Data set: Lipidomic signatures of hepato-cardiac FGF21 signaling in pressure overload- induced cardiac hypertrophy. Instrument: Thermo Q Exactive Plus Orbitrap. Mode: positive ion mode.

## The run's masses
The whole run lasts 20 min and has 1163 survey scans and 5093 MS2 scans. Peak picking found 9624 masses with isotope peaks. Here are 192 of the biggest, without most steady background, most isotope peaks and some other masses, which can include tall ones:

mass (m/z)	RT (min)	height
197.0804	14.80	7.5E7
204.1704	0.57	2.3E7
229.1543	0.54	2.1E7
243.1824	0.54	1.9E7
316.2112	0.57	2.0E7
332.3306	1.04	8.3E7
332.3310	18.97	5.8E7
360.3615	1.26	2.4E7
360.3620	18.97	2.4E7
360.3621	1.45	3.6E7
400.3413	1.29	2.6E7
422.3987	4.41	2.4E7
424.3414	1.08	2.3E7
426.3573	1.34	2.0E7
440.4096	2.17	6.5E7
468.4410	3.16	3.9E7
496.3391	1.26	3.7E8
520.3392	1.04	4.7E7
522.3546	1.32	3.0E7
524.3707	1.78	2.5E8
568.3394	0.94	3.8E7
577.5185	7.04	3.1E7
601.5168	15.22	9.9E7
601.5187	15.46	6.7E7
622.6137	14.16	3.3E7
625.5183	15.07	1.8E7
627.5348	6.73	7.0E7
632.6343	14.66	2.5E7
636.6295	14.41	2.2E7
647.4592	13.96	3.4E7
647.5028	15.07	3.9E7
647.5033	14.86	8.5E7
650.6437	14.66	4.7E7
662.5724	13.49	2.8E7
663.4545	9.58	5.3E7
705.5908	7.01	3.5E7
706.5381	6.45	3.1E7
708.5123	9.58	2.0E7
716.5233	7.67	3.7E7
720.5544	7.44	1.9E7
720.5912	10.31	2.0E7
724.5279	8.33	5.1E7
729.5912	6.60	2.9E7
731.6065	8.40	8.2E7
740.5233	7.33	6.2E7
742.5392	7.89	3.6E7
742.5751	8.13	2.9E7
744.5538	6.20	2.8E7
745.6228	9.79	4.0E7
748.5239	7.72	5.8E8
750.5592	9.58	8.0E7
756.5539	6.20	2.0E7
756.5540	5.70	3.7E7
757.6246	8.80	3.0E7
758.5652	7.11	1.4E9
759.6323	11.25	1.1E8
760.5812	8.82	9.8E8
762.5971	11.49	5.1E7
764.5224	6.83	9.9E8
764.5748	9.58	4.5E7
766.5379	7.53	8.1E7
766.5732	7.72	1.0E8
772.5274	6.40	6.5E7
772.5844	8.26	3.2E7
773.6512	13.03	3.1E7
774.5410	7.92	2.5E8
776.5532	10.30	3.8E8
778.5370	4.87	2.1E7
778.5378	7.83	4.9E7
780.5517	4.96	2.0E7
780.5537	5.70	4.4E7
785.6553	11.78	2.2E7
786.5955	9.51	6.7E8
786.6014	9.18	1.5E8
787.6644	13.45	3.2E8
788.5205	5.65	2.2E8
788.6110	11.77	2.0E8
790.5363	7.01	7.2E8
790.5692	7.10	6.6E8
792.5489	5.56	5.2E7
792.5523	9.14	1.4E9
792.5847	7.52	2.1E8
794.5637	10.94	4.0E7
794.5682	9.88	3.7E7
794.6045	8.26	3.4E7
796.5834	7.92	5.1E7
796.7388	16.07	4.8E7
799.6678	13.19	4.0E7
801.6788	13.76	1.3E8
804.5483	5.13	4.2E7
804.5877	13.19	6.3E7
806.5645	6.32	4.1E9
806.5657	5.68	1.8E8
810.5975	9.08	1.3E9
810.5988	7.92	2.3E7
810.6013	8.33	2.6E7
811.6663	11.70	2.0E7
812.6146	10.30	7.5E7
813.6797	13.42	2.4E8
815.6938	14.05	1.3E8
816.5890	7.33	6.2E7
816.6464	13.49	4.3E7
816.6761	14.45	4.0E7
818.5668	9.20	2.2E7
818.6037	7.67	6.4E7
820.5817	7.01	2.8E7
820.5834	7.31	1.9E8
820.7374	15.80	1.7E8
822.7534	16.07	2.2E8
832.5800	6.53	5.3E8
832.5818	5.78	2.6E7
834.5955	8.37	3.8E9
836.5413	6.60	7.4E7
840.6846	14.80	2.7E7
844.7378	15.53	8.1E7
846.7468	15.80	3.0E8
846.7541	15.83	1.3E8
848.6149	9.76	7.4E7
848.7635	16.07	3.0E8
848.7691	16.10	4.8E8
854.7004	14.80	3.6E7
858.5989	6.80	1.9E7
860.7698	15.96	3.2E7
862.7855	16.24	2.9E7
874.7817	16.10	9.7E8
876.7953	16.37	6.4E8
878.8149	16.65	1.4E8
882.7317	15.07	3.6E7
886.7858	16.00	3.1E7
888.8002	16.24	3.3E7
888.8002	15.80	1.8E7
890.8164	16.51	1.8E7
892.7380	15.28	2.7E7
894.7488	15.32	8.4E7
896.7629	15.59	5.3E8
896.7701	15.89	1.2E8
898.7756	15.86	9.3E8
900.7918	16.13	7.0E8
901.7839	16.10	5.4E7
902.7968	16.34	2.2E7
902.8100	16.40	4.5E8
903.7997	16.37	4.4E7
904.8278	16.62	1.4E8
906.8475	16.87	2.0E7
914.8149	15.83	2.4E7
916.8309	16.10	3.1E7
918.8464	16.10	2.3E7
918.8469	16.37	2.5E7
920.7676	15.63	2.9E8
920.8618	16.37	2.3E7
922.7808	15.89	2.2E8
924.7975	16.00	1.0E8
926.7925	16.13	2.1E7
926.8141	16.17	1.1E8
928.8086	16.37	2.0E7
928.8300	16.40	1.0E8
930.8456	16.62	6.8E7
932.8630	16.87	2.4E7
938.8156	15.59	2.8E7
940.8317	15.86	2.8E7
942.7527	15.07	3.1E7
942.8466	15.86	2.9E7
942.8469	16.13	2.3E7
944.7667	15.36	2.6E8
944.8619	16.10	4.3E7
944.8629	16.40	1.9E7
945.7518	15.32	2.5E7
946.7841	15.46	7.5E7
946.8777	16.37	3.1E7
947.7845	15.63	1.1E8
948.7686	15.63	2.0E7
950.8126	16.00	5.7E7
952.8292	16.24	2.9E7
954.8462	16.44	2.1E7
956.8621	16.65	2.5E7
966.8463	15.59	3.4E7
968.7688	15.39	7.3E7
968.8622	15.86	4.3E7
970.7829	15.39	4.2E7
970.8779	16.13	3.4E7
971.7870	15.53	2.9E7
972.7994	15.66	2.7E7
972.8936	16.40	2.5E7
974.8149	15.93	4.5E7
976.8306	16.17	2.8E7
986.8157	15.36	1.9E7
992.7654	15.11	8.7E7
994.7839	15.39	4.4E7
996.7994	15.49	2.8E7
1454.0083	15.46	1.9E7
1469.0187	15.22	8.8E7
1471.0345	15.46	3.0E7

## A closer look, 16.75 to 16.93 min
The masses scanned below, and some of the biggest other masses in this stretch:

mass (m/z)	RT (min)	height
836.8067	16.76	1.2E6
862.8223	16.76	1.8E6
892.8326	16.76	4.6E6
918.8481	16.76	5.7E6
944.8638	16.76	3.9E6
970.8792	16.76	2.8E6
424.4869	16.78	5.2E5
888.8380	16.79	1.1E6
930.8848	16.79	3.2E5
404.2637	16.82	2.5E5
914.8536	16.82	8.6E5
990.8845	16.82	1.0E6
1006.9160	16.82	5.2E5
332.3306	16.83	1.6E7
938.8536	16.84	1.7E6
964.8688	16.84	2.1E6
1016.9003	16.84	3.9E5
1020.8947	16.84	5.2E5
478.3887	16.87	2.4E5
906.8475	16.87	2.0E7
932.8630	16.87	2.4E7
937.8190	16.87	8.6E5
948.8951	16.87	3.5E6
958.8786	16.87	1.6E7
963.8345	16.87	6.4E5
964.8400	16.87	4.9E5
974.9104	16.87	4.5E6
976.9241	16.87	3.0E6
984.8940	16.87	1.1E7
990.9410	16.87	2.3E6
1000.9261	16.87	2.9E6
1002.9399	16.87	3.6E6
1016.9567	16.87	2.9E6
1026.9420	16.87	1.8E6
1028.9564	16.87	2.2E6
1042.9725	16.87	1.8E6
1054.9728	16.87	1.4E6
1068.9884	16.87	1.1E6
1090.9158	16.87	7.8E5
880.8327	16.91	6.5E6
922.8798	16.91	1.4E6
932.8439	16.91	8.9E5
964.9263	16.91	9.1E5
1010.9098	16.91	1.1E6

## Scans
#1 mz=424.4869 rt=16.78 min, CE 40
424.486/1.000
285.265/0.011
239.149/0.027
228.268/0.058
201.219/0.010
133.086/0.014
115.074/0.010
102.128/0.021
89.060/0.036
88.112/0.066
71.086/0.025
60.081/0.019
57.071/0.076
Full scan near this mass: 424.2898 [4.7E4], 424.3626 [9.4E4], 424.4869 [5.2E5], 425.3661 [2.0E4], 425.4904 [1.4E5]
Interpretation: Small ions: 102.128 C6H16N+, 89.060 C4H9O2+, 88.112 C5H14N+, 71.086 C5H11+, 60.081 C3H10N+, 57.071 C4H9+.

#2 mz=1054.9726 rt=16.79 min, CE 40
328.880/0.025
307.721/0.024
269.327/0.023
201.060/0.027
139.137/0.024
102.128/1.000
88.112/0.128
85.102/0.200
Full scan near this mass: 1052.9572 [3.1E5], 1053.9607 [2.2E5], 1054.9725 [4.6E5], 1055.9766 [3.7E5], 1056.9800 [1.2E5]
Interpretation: Best ion formula, uncertain: C68H128NO6+. Estimated probability 0.83. Class: Glycerolipids.
Peak formulas, by exact mass:
85.102 = C6H13+

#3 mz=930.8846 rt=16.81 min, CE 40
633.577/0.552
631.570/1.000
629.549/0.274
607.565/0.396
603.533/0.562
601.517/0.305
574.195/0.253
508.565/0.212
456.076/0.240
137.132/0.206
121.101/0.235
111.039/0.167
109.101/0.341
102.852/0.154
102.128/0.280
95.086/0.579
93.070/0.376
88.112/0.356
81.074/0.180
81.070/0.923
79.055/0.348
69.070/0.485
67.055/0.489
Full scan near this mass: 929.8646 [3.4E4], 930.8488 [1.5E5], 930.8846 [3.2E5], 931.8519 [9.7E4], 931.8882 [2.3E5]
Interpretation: Best ion formula, uncertain: C60H116NO5+. This ion alone may not settle the call. Estimated probability 0.54.
Peak formulas, by exact mass:
67.055 = C5H7+
69.070 = C5H9+
79.055 = C6H7+
81.070 = C6H9+
88.112 = C5H14N+
93.070 = C7H9+
95.086 = C7H11+
102.128 = C6H16N+
109.101 = C8H13+
121.101 = C9H13+
607.565 = C39H75O4+
631.570 = C41H75O4+

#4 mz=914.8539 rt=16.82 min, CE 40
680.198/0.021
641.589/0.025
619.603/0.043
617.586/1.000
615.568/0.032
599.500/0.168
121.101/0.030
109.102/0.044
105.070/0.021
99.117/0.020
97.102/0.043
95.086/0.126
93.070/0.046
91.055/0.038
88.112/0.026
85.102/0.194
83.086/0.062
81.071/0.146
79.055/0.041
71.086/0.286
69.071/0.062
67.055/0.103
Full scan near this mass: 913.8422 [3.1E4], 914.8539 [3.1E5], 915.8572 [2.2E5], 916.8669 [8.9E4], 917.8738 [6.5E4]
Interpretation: Small ions: 95.086 C7H11+, 85.102 C6H13+, 83.086 C6H11+, 81.071 C6H9+, 71.086 C5H11+, 69.071 C5H9+, 67.055 C5H7+. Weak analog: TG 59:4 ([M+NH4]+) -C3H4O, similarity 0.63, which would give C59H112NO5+.

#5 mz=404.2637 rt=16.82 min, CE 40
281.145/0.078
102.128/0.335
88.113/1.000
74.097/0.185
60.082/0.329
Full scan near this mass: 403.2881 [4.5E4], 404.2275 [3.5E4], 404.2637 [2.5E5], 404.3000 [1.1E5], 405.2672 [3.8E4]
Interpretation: Ranked ion formulas (unconfirmed): C20H38NO7+, score 0.84. Under C20H38NO7+: assigned product ions: 102.128 C6H16N+, 88.113 C5H14N+, 74.097 C4H12N+, 60.082 C3H10N+.

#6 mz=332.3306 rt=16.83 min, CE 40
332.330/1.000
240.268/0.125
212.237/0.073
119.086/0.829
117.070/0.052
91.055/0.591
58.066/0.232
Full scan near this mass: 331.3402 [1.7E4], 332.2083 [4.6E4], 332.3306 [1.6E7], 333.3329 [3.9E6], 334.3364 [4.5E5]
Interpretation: Best ion formula, uncertain: C23H42N+. Estimated probability 0.79.
Peak formulas, by exact mass:
58.066 = C3H8N+
91.055 = C7H7+
117.070 = C9H9+
119.086 = C9H11+
332.330 = C23H42N+ (precursor)

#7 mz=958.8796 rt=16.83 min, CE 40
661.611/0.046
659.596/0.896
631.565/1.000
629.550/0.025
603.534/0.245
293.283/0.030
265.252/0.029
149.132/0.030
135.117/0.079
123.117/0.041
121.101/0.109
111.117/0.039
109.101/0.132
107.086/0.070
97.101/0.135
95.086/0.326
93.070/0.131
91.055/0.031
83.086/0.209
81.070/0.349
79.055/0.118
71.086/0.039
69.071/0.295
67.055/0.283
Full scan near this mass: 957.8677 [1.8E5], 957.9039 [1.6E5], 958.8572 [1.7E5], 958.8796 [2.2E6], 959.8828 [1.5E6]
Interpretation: [M+NH4]+ of TG 58:3, C61H112O6 (rule-based lipid annotation).
Peak formulas, by exact mass:
67.055 = C5H7+
69.071 = C5H9+
79.055 = C6H7+
81.070 = C6H9+
83.086 = C6H11+
93.070 = C7H9+
95.086 = C7H11+
97.101 = C7H13+
107.086 = C8H11+
109.101 = C8H13+
121.101 = C9H13+
123.117 = C9H15+
135.117 = C10H15+
603.534 = C39H71O4+
631.565 = C41H75O4+
659.596 = C43H79O4+
661.611 = C43H81O4+

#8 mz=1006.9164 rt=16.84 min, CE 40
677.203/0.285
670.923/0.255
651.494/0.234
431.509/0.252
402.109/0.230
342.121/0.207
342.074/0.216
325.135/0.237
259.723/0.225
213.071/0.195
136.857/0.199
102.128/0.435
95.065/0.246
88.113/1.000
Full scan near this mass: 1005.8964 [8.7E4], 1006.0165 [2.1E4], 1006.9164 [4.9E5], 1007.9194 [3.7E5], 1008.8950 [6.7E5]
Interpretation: Best ion formula, uncertain: C66H120NO5+. This ion alone may not settle the call. Some main peaks are unassigned, so the spectrum may be mixed.

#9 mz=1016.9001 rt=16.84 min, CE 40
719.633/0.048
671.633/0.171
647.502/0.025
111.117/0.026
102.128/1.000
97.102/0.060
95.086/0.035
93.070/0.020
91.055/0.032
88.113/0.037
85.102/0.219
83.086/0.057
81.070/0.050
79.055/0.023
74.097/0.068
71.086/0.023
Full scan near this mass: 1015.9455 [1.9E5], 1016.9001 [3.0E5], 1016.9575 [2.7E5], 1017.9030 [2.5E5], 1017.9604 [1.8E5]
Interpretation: Best ion formula, uncertain: C67H118NO5+. This ion alone may not settle the call. Estimated probability 0.88.
Peak formulas, by exact mass:
74.097 = C4H12N+
81.070 = C6H9+
83.086 = C6H11+
85.102 = C6H13+
97.102 = C7H13+
102.128 = C6H16N+
671.633 = C45H83O3+
719.633 = C49H83O3+

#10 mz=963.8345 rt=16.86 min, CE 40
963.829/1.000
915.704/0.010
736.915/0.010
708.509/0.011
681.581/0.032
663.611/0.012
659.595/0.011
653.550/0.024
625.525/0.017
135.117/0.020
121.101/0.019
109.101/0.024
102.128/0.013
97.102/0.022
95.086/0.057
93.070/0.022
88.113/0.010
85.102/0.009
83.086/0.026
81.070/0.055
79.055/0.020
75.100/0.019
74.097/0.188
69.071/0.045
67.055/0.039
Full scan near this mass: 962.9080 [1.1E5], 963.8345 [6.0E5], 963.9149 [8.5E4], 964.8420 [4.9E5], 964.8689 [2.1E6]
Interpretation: Comes out with scan 7, and together they fit one molecule, C61H112O6, as [M+NH4]+ there and [M+Na]+ here. Without that clue: Small ions: 135.117 C10H15+, 121.101 C9H13+, 109.101 C8H13+, 102.128 C6H16N+, 97.102 C7H13+, 95.086 C7H11+, 93.070 C7H9+, 88.113 C5H14N+, 83.086 C6H11+, 81.070 C6H9+, 79.055 C6H7+, 74.097 C4H12N+, 69.071 C5H9+, 67.055 C5H7+.

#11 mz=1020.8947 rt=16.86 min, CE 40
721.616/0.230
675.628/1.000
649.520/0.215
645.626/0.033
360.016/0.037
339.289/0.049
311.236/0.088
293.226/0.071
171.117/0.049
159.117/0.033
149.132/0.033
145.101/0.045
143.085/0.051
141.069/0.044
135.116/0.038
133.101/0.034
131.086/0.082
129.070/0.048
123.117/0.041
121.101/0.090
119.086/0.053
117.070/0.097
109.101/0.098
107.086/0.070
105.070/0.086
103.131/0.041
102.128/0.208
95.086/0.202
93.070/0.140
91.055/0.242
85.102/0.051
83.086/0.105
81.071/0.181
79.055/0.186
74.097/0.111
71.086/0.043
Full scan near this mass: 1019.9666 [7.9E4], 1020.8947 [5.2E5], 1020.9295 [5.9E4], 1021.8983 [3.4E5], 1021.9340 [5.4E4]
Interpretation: Composition C66H118NO6+; not identified further. Estimated probability 0.99. Class: Glycerolipids.
Peak formulas, by exact mass:
71.086 = C5H11+
79.055 = C6H7+
81.071 = C6H9+
83.086 = C6H11+
85.102 = C6H13+
91.055 = C7H7+
93.070 = C7H9+
95.086 = C7H11+
105.070 = C8H9+
107.086 = C8H11+
109.101 = C8H13+
117.070 = C9H9+
119.086 = C9H11+
121.101 = C9H13+
123.117 = C9H15+
129.070 = C10H9+
131.086 = C10H11+
141.069 = C11H9+
143.085 = C11H11+
145.101 = C11H13+
171.117 = C13H15+
293.226 = C22H29+
339.289 = C21H39O3+
649.520 = C43H69O4+
675.628 = C44H83O4+
721.616 = C48H81O4+

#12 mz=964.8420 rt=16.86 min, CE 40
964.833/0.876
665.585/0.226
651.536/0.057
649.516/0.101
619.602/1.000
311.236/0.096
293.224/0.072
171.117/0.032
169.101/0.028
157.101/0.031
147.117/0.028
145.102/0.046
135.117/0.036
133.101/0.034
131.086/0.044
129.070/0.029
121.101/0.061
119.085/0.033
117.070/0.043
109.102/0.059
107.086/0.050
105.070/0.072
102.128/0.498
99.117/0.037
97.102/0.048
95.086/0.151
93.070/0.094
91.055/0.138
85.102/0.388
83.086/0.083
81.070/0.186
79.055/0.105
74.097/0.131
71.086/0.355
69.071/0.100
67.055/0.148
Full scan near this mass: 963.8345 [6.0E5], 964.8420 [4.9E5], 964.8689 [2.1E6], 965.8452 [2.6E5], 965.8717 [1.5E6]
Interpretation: Small ions: 121.101 C9H13+, 109.102 C8H13+, 107.086 C8H11+, 105.070 C8H9+, 102.128 C6H16N+, 95.086 C7H11+, 93.070 C7H9+, 91.055 C7H7+, 85.102 C6H13+, 83.086 C6H11+, 81.070 C6H9+, 79.055 C6H7+, 74.097 C4H12N+, 71.086 C5H11+, 69.071 C5H9+, 67.055 C5H7+. The spectrum may be mixed.

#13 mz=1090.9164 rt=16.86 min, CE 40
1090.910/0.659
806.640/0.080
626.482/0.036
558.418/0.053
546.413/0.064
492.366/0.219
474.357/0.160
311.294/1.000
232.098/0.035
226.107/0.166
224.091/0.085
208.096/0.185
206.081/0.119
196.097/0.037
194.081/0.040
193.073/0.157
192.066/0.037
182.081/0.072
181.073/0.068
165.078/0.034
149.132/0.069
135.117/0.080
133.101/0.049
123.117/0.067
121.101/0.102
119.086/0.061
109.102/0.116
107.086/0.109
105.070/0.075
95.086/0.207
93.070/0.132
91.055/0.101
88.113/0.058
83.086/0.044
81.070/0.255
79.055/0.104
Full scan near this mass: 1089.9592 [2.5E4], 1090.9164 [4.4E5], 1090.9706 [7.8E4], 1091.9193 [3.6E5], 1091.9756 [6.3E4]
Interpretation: Small ions: 149.132 C11H17+, 135.117 C10H15+, 123.117 C9H15+, 121.101 C9H13+, 119.086 C9H11+, 109.102 C8H13+, 107.086 C8H11+, 105.070 C8H9+, 95.086 C7H11+, 93.070 C7H9+, 91.055 C7H7+, 88.113 C5H14N+, 81.070 C6H9+, 79.055 C6H7+.

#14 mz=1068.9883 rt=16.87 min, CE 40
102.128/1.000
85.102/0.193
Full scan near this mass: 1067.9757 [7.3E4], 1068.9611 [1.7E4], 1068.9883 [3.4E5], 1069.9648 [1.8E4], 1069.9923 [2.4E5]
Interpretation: Best ion formula, uncertain: C69H130NO6+. The call may need more than this one scan. Estimated probability 0.68.
Peak formulas, by exact mass:
85.102 = C6H13+

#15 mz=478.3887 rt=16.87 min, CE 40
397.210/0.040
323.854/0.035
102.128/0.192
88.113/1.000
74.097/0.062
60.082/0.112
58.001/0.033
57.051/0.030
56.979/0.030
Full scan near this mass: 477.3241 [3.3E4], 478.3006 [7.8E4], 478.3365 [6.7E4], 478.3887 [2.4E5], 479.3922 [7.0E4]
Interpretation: Best ion formula, uncertain: C29H52NO4+. Estimated probability 0.83. Class: Steroids and steroid derivatives.
Peak formulas, by exact mass:
60.082 = C3H10N+
74.097 = C4H12N+
88.113 = C5H14N+
102.128 = C6H16N+

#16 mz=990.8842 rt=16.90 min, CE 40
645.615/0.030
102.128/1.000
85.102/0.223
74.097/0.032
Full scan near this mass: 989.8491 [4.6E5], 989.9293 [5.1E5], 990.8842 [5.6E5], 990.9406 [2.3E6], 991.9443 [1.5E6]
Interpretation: Best ion formula, uncertain: C65H116NO5+. Estimated probability 0.57. The spectrum may be mixed.
Peak formulas, by exact mass:
85.102 = C6H13+

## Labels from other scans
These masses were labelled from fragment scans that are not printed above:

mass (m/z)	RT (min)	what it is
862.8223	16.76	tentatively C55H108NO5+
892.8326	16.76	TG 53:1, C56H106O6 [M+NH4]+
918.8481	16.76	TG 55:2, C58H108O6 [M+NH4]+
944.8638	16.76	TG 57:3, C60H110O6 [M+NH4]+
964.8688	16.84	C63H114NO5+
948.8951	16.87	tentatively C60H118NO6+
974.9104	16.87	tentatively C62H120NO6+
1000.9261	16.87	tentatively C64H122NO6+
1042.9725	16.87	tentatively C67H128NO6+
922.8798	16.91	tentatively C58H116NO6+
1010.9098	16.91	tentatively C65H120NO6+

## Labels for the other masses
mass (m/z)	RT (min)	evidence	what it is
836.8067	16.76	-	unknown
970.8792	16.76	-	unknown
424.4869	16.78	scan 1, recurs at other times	unknown (perhaps background, or a peak's tail)
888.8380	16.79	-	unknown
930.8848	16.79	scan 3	tentatively C60H116NO5+
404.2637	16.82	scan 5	unknown
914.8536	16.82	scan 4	unknown
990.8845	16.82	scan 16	tentatively C65H116NO5+ (the spectrum may be mixed)
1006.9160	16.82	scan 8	tentatively C66H120NO5+ (the spectrum may be mixed)
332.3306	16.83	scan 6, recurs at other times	tentatively C23H42N+ (perhaps background, or a peak's tail)
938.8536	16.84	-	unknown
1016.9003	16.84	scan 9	tentatively C67H118NO5+
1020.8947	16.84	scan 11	C66H118NO6+
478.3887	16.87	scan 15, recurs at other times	tentatively C29H52NO4+ (perhaps background, or a peak's tail)
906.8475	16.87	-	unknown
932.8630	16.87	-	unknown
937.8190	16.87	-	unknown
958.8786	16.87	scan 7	TG 58:3, C61H112O6 [M+NH4]+
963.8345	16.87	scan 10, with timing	probably [M+Na]+ of the molecule that gives 958.8786 (TG 58:3)
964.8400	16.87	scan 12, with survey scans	probably an isotope peak of 963.8345
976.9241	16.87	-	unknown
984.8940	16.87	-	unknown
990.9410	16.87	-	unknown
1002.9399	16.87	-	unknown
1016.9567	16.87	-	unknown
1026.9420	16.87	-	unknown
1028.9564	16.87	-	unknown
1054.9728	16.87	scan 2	tentatively C68H128NO6+
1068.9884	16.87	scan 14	tentatively C69H130NO6+
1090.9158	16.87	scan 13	unknown
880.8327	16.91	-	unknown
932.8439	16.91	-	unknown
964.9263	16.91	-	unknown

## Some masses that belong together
- At 16.87 min, 2 masses probably come from one molecule, TG 58:3 (C61H112O6): 958.8786 [M+NH4]+ and 963.8345 [M+Na]+.